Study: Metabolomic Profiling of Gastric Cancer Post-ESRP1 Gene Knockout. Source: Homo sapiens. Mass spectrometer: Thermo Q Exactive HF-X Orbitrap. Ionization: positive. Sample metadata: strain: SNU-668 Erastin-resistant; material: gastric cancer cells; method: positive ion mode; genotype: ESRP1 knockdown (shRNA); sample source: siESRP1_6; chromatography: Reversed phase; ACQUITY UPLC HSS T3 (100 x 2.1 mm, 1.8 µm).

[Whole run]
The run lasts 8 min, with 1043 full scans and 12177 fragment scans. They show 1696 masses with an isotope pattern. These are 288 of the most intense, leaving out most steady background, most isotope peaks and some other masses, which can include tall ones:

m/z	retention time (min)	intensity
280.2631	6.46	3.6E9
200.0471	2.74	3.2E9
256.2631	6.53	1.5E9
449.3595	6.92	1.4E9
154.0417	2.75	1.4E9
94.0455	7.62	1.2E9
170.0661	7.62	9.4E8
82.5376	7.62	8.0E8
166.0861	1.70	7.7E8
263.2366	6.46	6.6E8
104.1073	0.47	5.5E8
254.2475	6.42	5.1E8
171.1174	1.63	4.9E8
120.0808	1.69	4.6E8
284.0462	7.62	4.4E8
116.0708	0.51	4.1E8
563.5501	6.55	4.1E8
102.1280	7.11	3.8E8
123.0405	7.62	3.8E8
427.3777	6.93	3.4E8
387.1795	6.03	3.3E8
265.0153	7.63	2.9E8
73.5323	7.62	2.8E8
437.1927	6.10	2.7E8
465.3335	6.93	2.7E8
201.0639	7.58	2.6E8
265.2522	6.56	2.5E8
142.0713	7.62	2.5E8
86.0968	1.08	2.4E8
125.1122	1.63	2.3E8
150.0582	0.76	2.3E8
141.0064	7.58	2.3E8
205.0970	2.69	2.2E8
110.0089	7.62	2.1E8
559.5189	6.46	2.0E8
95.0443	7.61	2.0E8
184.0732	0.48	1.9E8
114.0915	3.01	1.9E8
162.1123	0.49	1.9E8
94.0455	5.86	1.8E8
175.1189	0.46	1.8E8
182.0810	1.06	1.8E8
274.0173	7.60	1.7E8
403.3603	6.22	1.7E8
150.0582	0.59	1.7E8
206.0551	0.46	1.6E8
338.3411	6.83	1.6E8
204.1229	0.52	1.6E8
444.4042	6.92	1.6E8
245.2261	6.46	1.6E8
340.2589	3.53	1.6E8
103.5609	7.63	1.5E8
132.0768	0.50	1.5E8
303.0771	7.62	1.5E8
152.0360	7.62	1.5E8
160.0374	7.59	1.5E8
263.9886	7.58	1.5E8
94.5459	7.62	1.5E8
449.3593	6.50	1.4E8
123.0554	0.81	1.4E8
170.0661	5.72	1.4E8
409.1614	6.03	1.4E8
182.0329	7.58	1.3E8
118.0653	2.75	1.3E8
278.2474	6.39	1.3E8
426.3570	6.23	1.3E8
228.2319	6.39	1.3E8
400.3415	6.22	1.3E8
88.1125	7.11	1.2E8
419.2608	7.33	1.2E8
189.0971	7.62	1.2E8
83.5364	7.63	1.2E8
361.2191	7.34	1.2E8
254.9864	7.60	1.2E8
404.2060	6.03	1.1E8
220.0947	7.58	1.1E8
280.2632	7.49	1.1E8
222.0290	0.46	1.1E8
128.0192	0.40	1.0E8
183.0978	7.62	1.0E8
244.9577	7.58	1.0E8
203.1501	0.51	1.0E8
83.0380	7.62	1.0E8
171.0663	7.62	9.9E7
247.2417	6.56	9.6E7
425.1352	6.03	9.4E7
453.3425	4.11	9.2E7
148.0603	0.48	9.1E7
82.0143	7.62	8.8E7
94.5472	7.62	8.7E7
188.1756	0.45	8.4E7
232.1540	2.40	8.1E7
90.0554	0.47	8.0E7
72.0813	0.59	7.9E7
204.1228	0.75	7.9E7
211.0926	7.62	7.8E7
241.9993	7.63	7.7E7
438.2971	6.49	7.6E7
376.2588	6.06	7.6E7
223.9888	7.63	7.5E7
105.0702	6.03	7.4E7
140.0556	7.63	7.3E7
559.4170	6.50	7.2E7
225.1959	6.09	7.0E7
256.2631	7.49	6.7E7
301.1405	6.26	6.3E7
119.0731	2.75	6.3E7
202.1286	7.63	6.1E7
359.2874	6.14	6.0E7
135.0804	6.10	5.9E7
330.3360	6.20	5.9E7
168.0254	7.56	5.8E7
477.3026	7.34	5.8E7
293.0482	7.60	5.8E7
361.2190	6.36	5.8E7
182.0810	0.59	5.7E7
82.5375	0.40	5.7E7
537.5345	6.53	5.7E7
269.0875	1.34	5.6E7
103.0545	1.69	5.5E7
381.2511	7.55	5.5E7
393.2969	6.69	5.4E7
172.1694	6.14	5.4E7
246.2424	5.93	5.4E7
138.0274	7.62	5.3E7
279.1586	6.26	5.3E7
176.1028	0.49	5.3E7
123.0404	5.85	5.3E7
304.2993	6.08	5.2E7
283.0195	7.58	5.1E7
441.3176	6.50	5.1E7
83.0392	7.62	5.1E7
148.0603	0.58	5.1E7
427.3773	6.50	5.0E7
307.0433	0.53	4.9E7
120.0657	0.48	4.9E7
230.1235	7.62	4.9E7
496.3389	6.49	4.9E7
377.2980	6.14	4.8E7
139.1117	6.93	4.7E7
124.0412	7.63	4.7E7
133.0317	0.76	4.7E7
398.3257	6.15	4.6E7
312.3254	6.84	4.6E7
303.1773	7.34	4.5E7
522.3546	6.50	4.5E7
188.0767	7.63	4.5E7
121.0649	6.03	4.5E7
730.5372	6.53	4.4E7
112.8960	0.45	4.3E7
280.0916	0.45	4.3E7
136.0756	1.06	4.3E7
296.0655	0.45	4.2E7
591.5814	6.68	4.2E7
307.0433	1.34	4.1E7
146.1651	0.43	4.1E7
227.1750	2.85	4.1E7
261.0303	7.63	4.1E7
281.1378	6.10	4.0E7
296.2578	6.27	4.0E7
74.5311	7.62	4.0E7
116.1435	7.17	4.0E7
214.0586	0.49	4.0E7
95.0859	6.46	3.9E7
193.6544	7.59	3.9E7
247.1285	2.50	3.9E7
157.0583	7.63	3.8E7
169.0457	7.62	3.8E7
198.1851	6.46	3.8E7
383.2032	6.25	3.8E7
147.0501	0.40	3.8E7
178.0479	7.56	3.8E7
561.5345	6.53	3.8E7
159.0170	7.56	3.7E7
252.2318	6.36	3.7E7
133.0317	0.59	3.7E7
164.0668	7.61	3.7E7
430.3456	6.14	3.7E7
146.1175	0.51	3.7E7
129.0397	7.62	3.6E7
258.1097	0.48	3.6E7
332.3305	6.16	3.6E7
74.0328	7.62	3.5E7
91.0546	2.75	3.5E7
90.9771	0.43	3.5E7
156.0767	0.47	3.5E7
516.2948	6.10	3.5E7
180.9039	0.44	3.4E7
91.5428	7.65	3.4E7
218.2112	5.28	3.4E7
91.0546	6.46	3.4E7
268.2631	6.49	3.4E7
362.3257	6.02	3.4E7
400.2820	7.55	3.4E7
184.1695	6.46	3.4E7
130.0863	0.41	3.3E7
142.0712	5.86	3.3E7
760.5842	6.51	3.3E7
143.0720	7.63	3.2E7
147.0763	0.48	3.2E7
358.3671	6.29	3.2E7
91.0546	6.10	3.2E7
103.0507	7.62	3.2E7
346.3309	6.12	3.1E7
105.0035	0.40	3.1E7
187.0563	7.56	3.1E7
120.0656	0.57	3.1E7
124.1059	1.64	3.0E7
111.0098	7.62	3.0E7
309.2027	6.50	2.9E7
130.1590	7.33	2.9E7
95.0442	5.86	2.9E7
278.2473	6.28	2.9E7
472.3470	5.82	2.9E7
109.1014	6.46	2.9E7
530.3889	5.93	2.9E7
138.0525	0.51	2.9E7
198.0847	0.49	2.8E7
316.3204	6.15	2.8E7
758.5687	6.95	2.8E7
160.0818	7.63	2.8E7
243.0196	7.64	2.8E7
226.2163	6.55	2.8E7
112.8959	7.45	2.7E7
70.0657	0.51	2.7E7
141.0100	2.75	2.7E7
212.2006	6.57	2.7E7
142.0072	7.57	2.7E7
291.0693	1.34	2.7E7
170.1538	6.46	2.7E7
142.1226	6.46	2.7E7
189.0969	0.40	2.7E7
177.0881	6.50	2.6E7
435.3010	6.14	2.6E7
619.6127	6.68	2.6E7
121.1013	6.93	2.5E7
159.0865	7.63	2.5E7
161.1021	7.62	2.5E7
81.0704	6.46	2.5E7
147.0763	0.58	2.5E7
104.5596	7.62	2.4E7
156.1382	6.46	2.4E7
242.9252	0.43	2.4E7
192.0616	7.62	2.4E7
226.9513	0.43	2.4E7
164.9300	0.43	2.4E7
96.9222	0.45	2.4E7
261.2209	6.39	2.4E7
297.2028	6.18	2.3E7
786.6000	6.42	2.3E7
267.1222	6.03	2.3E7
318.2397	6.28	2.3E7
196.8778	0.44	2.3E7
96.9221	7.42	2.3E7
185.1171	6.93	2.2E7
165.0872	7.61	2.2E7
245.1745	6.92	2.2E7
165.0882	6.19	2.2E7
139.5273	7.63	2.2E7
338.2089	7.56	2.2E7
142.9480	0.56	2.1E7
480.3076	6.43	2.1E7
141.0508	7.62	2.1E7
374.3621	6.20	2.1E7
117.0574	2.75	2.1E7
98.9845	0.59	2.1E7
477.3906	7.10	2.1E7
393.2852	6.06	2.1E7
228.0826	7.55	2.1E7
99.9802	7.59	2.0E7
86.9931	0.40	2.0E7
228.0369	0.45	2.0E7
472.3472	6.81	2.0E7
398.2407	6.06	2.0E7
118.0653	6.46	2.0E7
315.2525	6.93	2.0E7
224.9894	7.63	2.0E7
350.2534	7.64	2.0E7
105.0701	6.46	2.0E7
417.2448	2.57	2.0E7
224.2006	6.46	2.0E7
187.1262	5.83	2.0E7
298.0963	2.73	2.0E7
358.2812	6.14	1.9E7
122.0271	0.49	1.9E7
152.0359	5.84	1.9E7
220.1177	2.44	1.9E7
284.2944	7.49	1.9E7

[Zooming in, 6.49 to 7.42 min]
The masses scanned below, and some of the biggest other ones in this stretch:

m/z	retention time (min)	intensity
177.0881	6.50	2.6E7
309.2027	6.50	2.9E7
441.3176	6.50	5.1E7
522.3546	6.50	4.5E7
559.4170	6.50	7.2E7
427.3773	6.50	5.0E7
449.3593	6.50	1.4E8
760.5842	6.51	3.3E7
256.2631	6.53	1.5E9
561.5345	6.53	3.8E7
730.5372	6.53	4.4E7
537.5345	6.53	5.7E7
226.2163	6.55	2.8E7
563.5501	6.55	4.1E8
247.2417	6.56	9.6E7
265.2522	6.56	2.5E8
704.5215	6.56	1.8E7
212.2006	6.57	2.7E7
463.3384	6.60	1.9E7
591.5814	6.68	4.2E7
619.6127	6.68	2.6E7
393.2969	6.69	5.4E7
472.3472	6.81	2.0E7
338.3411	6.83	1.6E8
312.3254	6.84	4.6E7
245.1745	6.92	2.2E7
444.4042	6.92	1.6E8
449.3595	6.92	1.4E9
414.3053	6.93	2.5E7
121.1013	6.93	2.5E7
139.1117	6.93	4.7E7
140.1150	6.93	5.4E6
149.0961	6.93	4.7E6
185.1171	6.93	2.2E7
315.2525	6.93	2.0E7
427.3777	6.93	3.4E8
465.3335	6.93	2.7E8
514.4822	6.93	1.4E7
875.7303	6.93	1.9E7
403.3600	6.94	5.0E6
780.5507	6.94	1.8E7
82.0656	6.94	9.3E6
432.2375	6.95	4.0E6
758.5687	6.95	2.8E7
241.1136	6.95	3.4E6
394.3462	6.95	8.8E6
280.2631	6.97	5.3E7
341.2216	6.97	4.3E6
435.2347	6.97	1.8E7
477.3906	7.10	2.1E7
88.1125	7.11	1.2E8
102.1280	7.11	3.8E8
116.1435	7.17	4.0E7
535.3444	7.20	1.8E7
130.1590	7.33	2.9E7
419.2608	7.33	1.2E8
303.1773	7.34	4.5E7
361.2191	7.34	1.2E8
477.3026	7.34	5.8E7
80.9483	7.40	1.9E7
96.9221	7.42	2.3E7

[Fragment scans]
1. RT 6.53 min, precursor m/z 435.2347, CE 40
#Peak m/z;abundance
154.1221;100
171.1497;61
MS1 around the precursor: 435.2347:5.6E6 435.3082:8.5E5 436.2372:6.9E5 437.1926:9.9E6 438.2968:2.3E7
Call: Best ion formula, uncertain: C19H40KO8+. This ion alone may not settle the call.

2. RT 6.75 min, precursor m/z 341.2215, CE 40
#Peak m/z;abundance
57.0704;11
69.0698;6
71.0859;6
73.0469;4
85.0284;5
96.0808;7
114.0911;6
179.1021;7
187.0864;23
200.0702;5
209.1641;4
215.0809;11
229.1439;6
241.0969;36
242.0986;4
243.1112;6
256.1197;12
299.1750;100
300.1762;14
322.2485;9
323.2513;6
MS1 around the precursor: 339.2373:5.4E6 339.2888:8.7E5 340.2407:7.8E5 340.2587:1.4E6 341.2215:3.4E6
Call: Losses from the precursor: C3H6 to 299.1750. Small ions: 114.0911 C6H12NO+, 96.0808 C6H10N+, 85.0284 C4H5O2+, 71.0859 C5H11+, 69.0698 C5H9+, 57.0704 C4H9+. Candidate ion formulas, none certain: C21H29N2O2+, score 0.28. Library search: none.

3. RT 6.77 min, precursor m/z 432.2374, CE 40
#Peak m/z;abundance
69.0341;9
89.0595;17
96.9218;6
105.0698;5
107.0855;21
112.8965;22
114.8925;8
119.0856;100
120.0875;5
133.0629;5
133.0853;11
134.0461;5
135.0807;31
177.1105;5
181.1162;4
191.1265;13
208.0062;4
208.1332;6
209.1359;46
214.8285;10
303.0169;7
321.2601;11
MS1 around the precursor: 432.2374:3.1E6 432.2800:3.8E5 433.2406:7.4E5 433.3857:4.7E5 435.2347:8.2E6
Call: Best ion formula, uncertain: C24H34NO6+.
Peak assignments: 208.1332: C12H18NO2+ | 135.0807: C9H11O+ | 119.0856: C9H11+ | 107.0855: C8H11+ | 105.0698: C8H9+ | 69.0341: C4H5O+

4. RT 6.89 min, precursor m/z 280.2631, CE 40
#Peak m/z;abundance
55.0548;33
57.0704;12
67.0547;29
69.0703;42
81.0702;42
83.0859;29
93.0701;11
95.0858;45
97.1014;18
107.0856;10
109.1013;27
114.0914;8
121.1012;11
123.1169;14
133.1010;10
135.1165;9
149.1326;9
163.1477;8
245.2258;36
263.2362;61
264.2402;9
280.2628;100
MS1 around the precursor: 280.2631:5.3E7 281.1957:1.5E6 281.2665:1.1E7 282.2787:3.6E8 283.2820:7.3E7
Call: Composition C18H34NO+; not identified further. Class: Fatty Acyls.
Peak assignments: 280.2628: precursor | 245.2258: C18H29+ loss of H2O + NH3 | 163.1477: C12H19+ loss of C6H15NO | 149.1326: C11H17+ loss of C7H17NO | 135.1165: C10H15+ loss of C8H19NO | 133.1010: C10H13+ | 123.1169: C9H15+ loss of C9H19NO | 121.1012: C9H13+ loss of C9H21NO | 114.0914: C6H12NO+ loss of C12H22 | 109.1013: C8H13+ loss of C10H21NO | 107.0856: C8H11+ loss of C10H23NO | 97.1014: C7H13+ loss of C11H21NO | 95.0858: C7H11+ loss of C11H23NO | 93.0701: C7H9+ loss of C11H25NO | 83.0859: C6H11+ loss of C12H23NO | 81.0702: C6H9+ loss of C12H25NO | 69.0703: C5H9+ | 67.0547: C5H7+ | 57.0704: C4H9+ | 55.0548: C4H7+

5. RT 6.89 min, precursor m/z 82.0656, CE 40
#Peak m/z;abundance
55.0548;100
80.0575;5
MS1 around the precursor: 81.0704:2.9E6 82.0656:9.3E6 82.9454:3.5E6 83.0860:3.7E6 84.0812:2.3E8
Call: Best ion formula, uncertain: C5H8N+.
Peak assignments: 55.0548: C4H7+ loss of HCN

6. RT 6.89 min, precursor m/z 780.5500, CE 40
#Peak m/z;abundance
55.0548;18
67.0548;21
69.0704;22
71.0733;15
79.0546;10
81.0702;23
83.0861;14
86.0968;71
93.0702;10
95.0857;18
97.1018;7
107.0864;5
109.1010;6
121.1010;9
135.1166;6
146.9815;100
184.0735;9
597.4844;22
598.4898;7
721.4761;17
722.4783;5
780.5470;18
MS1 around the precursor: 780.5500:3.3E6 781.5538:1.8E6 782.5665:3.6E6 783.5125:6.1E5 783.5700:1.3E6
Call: Ion C42H80NNaO8P+, likely [M+Na]+ of C42H80NO8P; structure open. Class: Glycerophospholipids.
Peak assignments: 780.5470: precursor | 146.9815: C2H5NaO4P+ | 135.1166: C10H15+ | 121.1010: C9H13+ | 109.1010: C8H13+ | 107.0864: C8H11+ | 97.1018: C7H13+ | 95.0857: C7H11+ | 93.0702: C7H9+ | 86.0968: C5H12N+ | 83.0861: C6H11+ | 81.0702: C6H9+ | 79.0546: C6H7+ | 69.0704: C5H9+ | 67.0548: C5H7+ | 55.0548: C4H7+

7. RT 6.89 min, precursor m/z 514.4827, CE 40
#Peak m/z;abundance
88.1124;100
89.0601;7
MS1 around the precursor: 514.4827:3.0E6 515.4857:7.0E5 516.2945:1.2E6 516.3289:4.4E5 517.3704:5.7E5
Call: Best ion formula, uncertain: C31H64NO4+. A better scan would help confirm this.
Peak assignments: 88.1124: C5H14N+

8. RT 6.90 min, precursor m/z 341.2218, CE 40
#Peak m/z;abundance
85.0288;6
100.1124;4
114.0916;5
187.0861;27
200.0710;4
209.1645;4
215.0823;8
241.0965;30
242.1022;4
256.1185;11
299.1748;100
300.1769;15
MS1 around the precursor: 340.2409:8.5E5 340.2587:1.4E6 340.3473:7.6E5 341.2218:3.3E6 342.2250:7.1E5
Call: Losses from the precursor: C3H6 to 299.1748. Candidate ion formulas, none certain: C21H29N2O2+, score 0.54. Assuming C21H29N2O2+: assigned ions: 299.1748 C18H23N2O2+, 241.0965 C14H13N2O2+, 215.0823 C12H11N2O2+, 209.1645 C12H21N2O+, 200.0710 C12H10NO2+, 187.0861 C11H11N2O+, 114.0916 C6H12NO+, 100.1124 C6H14N+, 85.0288 C4H5O2+. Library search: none.

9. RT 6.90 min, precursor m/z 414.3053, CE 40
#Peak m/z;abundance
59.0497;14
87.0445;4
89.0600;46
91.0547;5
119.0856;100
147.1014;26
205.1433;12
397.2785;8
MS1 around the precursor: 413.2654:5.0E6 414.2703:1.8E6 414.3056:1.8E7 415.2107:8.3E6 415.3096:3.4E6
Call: Ion C19H44NO8+, likely [M+NH4]+ of C19H40O8; structure open.
Peak assignments: 205.1433: C10H21O4+ | 147.1014: C7H15O3+ | 119.0856: C9H11+ | 91.0547: C7H7+ | 89.0600: C4H9O2+ | 87.0445: C4H7O2+ | 59.0497: C3H7O+

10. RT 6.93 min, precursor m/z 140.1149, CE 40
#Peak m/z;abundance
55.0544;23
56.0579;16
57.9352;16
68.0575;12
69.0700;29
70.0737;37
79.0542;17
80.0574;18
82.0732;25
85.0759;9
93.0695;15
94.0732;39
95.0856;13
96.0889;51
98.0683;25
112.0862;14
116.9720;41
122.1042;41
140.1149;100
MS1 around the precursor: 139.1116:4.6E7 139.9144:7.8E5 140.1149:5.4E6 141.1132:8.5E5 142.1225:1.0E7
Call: Composition C9H15O+; not identified further. What was isolated is the M+1 isotope of that ion.

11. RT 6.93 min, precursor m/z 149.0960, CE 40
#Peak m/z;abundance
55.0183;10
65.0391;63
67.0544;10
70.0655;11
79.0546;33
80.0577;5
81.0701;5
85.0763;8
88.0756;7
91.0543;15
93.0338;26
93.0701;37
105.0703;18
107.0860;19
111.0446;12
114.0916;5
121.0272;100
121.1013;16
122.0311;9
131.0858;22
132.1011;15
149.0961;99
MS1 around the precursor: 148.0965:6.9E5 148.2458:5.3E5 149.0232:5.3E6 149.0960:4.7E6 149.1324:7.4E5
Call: Small ions: 131.0858 C10H11+, 121.1013 C9H13+, 107.0860 C8H11+, 105.0703 C8H9+, 93.0701 C7H9+, 93.0338 C6H5O+, 91.0543 C7H7+, 81.0701 C6H9+, 79.0546 C6H7+, 67.0544 C5H7+, 65.0391 C5H5+, 55.0183 C3H3O+. No formula scored well. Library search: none. The spectrum may be mixed.

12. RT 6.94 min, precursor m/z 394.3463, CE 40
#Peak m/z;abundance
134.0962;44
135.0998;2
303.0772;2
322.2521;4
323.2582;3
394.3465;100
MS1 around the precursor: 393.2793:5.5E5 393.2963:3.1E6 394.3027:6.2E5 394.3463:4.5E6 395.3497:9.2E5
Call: [M+H]+ of C28H43N; best candidate, uncertain: DODPA, CC(C)(C)CC(C)(C)c1ccc(Nc2ccc(C(C)(C)CC(C)(C)C)cc2)cc1. Class: Benzene and substituted derivatives.
Peak assignments: 394.3465: precursor | 134.0962: C9H12N+
Possible structures for C28H43N [M+H]+ (probability): 70% DODPA, CC(C)(C)CC(C)(C)c1ccc(Nc2ccc(C(C)(C)CC(C)(C)C)cc2)cc1 | 12% CCCCCC(C)(C)c1ccc(Nc2ccc(C(C)(C)CCCCC)cc2)cc1 | 4% CCC(C)(C)C(C)(C)c1ccc(Nc2ccc(C(C)(C)C(C)(C)CC)cc2)cc1 | 14% other

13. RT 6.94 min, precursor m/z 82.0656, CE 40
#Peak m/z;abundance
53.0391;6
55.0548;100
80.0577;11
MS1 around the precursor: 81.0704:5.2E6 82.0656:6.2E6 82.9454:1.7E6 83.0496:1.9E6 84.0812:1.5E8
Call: Best ion formula, uncertain: C5H8N+.
Peak assignments: 55.0548: C4H7+ loss of HCN | 53.0391: C4H5+ loss of CH3N

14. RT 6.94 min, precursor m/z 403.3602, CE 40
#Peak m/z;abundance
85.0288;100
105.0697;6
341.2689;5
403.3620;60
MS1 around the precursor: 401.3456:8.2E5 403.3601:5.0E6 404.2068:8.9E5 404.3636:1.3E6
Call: Small ions: 105.0697 C8H9+, 85.0288 C4H5O2+. Candidate ion formulas, none certain: C24H51O2S+, score 0.13. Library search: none.

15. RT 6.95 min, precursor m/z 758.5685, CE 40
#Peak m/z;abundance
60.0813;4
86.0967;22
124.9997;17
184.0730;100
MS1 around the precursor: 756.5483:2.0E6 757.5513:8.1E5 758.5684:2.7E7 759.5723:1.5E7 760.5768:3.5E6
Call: Elutes with scan 6, and the two masses fit one molecule, C42H80NO8P, as [M+Na]+ there and [M+H]+ here. Fragments are those of a phosphatidylcholine. Mass fits PC 34:2, C42H80NO8P, as [M+H]+. Sum composition; the individual chains are not resolved.
Peak assignments: 184.0730: C5H15NO4P+ | 124.9997: C2H6O4P+ | 86.0967: C5H12N+ | 60.0813: C3H10N+

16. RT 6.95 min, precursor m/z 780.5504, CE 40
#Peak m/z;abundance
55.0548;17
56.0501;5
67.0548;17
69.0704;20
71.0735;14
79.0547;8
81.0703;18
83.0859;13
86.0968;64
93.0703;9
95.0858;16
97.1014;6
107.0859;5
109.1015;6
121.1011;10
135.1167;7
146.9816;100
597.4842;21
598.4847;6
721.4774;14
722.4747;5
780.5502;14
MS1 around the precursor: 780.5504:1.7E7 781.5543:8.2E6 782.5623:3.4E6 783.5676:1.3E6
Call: Appears at about the same time as scan 15, and the two masses fit one molecule, C42H80NO8P, as [M+H]+ there and [M+Na]+ here. The ion is then C42H80NNaO8P+.
Peak assignments: 780.5502: precursor | 722.4747: C38H70NNaO8P+ loss of C4H10 | 721.4774: C39H71NaO8P+ loss of C3H9N | 146.9816: C2H5NaO4P+ | 135.1167: C10H15+ | 121.1011: C9H13+ | 109.1015: C8H13+ | 107.0859: C8H11+ | 97.1014: C7H13+ | 95.0858: C7H11+ | 93.0703: C7H9+ | 86.0968: C5H12N+ | 83.0859: C6H11+ | 81.0703: C6H9+ | 79.0547: C6H7+ | 69.0704: C5H9+ | 67.0548: C5H7+ | 56.0501: C3H6N+ | 55.0548: C4H7+

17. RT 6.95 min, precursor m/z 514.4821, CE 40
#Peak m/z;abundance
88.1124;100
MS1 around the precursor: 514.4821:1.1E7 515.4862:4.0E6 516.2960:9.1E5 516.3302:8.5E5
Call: Best ion formula, uncertain: C31H64NO4+.
Peak assignments: 88.1124: C5H14N+

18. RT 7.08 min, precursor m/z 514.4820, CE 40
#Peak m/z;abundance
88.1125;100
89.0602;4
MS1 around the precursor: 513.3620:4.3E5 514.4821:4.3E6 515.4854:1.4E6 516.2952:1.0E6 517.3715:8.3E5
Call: Best ion formula, uncertain: C31H64NO4+. A better scan would help confirm this.

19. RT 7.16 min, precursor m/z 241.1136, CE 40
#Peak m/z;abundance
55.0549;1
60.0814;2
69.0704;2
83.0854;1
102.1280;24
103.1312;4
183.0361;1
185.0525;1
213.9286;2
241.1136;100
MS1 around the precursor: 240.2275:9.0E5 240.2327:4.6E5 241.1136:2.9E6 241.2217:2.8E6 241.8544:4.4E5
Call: Small ions: 60.0814 C3H10N+. No formula scored well. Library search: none. The spectrum may be mixed.

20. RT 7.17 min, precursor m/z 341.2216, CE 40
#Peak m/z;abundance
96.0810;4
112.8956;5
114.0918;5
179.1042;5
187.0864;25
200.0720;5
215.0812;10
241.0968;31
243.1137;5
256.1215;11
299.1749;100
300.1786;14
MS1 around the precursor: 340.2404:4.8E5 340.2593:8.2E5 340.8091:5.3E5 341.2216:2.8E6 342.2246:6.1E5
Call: Losses from the precursor: C3H6 to 299.1749. Candidate ion formulas, none certain: C21H29N2O2+, score 0.77. Assuming C21H29N2O2+: peaks explained: 299.1749 C18H23N2O2+, 243.1137 C14H15N2O2+, 241.0968 C14H13N2O2+, 215.0812 C12H11N2O2+, 187.0864 C11H11N2O+, 114.0918 C6H12NO+, 96.0810 C6H10N+. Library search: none.

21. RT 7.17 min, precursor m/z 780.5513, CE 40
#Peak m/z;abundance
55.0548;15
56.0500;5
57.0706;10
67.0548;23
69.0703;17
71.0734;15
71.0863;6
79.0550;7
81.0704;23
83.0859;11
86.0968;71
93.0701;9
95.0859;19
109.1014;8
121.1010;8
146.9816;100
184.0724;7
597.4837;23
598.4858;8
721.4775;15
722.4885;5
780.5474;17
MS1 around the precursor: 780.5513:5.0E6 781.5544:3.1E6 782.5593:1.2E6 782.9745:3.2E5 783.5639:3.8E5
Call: This mass peaks at the same time as that of scan 15, and the two masses fit one molecule, C42H80NO8P, as [M+H]+ there and [M+Na]+ here. That would make the ion C42H80NNaO8P+.
Peak assignments: 780.5474: precursor | 721.4775: C39H71NaO8P+ loss of C3H9N | 146.9816: C2H5NaO4P+ | 121.1010: C9H13+ | 109.1014: C8H13+ | 95.0859: C7H11+ | 93.0701: C7H9+ | 86.0968: C5H12N+ | 83.0859: C6H11+ | 81.0704: C6H9+ | 79.0550: C6H7+ | 71.0863: C5H11+ | 69.0703: C5H9+ | 67.0548: C5H7+ | 57.0706: C4H9+ | 56.0500: C3H6N+ | 55.0548: C4H7+

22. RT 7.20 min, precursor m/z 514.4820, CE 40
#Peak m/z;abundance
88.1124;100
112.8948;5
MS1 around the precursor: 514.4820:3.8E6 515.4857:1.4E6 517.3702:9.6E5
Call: Best ion formula, uncertain: C31H64NO4+. A better scan would help confirm this.

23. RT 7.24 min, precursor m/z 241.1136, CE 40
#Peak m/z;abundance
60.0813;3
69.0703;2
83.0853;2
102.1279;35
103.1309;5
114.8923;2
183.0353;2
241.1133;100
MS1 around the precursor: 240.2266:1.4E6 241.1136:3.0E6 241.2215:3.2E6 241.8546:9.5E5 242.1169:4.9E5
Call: Small ions: 60.0813 C3H10N+. No formula scored well. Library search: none. The spectrum may be mixed.

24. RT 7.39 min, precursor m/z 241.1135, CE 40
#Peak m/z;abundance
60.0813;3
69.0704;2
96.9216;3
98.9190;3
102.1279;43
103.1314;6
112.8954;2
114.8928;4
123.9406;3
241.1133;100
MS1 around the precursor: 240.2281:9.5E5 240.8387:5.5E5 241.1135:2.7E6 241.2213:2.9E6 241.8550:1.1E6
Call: Small ions: 60.0813 C3H10N+. No formula scored well. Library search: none. The spectrum may be mixed.

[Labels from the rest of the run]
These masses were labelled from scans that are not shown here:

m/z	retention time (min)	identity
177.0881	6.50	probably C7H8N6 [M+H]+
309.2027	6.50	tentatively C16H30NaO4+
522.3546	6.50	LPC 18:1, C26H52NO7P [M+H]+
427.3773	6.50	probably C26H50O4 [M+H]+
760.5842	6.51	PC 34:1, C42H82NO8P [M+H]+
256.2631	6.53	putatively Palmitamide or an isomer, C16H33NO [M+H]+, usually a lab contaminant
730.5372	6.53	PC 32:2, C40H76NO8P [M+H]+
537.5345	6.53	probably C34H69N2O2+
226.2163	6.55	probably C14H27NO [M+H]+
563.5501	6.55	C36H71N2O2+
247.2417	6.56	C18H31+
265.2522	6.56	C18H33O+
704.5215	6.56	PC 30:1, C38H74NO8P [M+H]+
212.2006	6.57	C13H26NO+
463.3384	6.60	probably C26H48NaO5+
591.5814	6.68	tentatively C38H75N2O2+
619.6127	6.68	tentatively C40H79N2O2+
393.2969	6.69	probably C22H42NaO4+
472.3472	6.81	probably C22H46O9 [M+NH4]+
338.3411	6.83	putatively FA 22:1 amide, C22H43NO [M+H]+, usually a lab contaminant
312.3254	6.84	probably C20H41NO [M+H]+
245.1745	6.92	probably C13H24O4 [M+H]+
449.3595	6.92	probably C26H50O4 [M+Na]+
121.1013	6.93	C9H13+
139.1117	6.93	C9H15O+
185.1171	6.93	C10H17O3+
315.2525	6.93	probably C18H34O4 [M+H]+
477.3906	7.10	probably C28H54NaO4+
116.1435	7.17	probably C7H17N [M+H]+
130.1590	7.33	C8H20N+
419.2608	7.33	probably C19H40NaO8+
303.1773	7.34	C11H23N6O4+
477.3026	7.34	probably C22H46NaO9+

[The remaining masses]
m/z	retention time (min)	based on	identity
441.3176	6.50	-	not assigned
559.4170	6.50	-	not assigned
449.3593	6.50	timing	probably [M+Na]+ of the molecule that gives 427.3773 (C26H50O4)
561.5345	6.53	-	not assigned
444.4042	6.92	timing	probably [M+NH4]+ of the molecule that gives 449.3595 (C26H50O4)
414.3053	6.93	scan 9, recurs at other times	probably C19H40O8 [M+NH4]+ (perhaps background, or a peak's tail)
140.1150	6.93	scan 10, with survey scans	probably an isotope peak of 139.1117
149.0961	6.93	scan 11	not assigned
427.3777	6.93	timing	probably [M+H]+ of the molecule that gives 449.3595 (C26H50O4)
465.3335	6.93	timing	probably [M+K]+ of the molecule that gives 449.3595 (C26H50O4)
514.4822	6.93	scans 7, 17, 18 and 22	tentatively C31H64NO4+
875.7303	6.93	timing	probably [2M+Na]+ of the molecule that gives 449.3595 (C26H50O4)
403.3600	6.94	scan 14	not assigned
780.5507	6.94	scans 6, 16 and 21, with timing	probably [M+Na]+ of the molecule that gives 758.5687 (PC 34:2)
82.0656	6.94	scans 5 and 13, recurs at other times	tentatively C5H8N+ (perhaps background, or a peak's tail)
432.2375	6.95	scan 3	tentatively C24H34NO6+
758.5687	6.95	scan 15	PC 34:2, C42H80NO8P [M+H]+
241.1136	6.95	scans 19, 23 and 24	not assigned
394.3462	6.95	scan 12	tentatively DODPA, C28H43N [M+H]+, usually a lab contaminant
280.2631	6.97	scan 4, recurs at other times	C18H34NO+ (perhaps background, or a peak's tail)
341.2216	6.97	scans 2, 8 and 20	not assigned
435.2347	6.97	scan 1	tentatively C19H40KO8+
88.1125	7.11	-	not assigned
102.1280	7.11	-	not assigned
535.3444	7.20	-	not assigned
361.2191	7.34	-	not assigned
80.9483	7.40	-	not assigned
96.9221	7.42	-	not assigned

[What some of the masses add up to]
- At 6.50 min, 2 masses probably come from one molecule, C26H50O4: 427.3773 [M+H]+ and 449.3593 [M+Na]+.
- At 6.92 min, 5 masses probably come from one molecule, C26H50O4: 449.3595 [M+Na]+, 427.3777 [M+H]+, 444.4042 [M+NH4]+, 465.3335 [M+K]+ and 875.7303 [2M+Na]+.
- At 6.95 min, 2 masses probably come from one molecule, PC 34:2 (C42H80NO8P): 758.5687 [M+H]+ and 780.5507 [M+Na]+.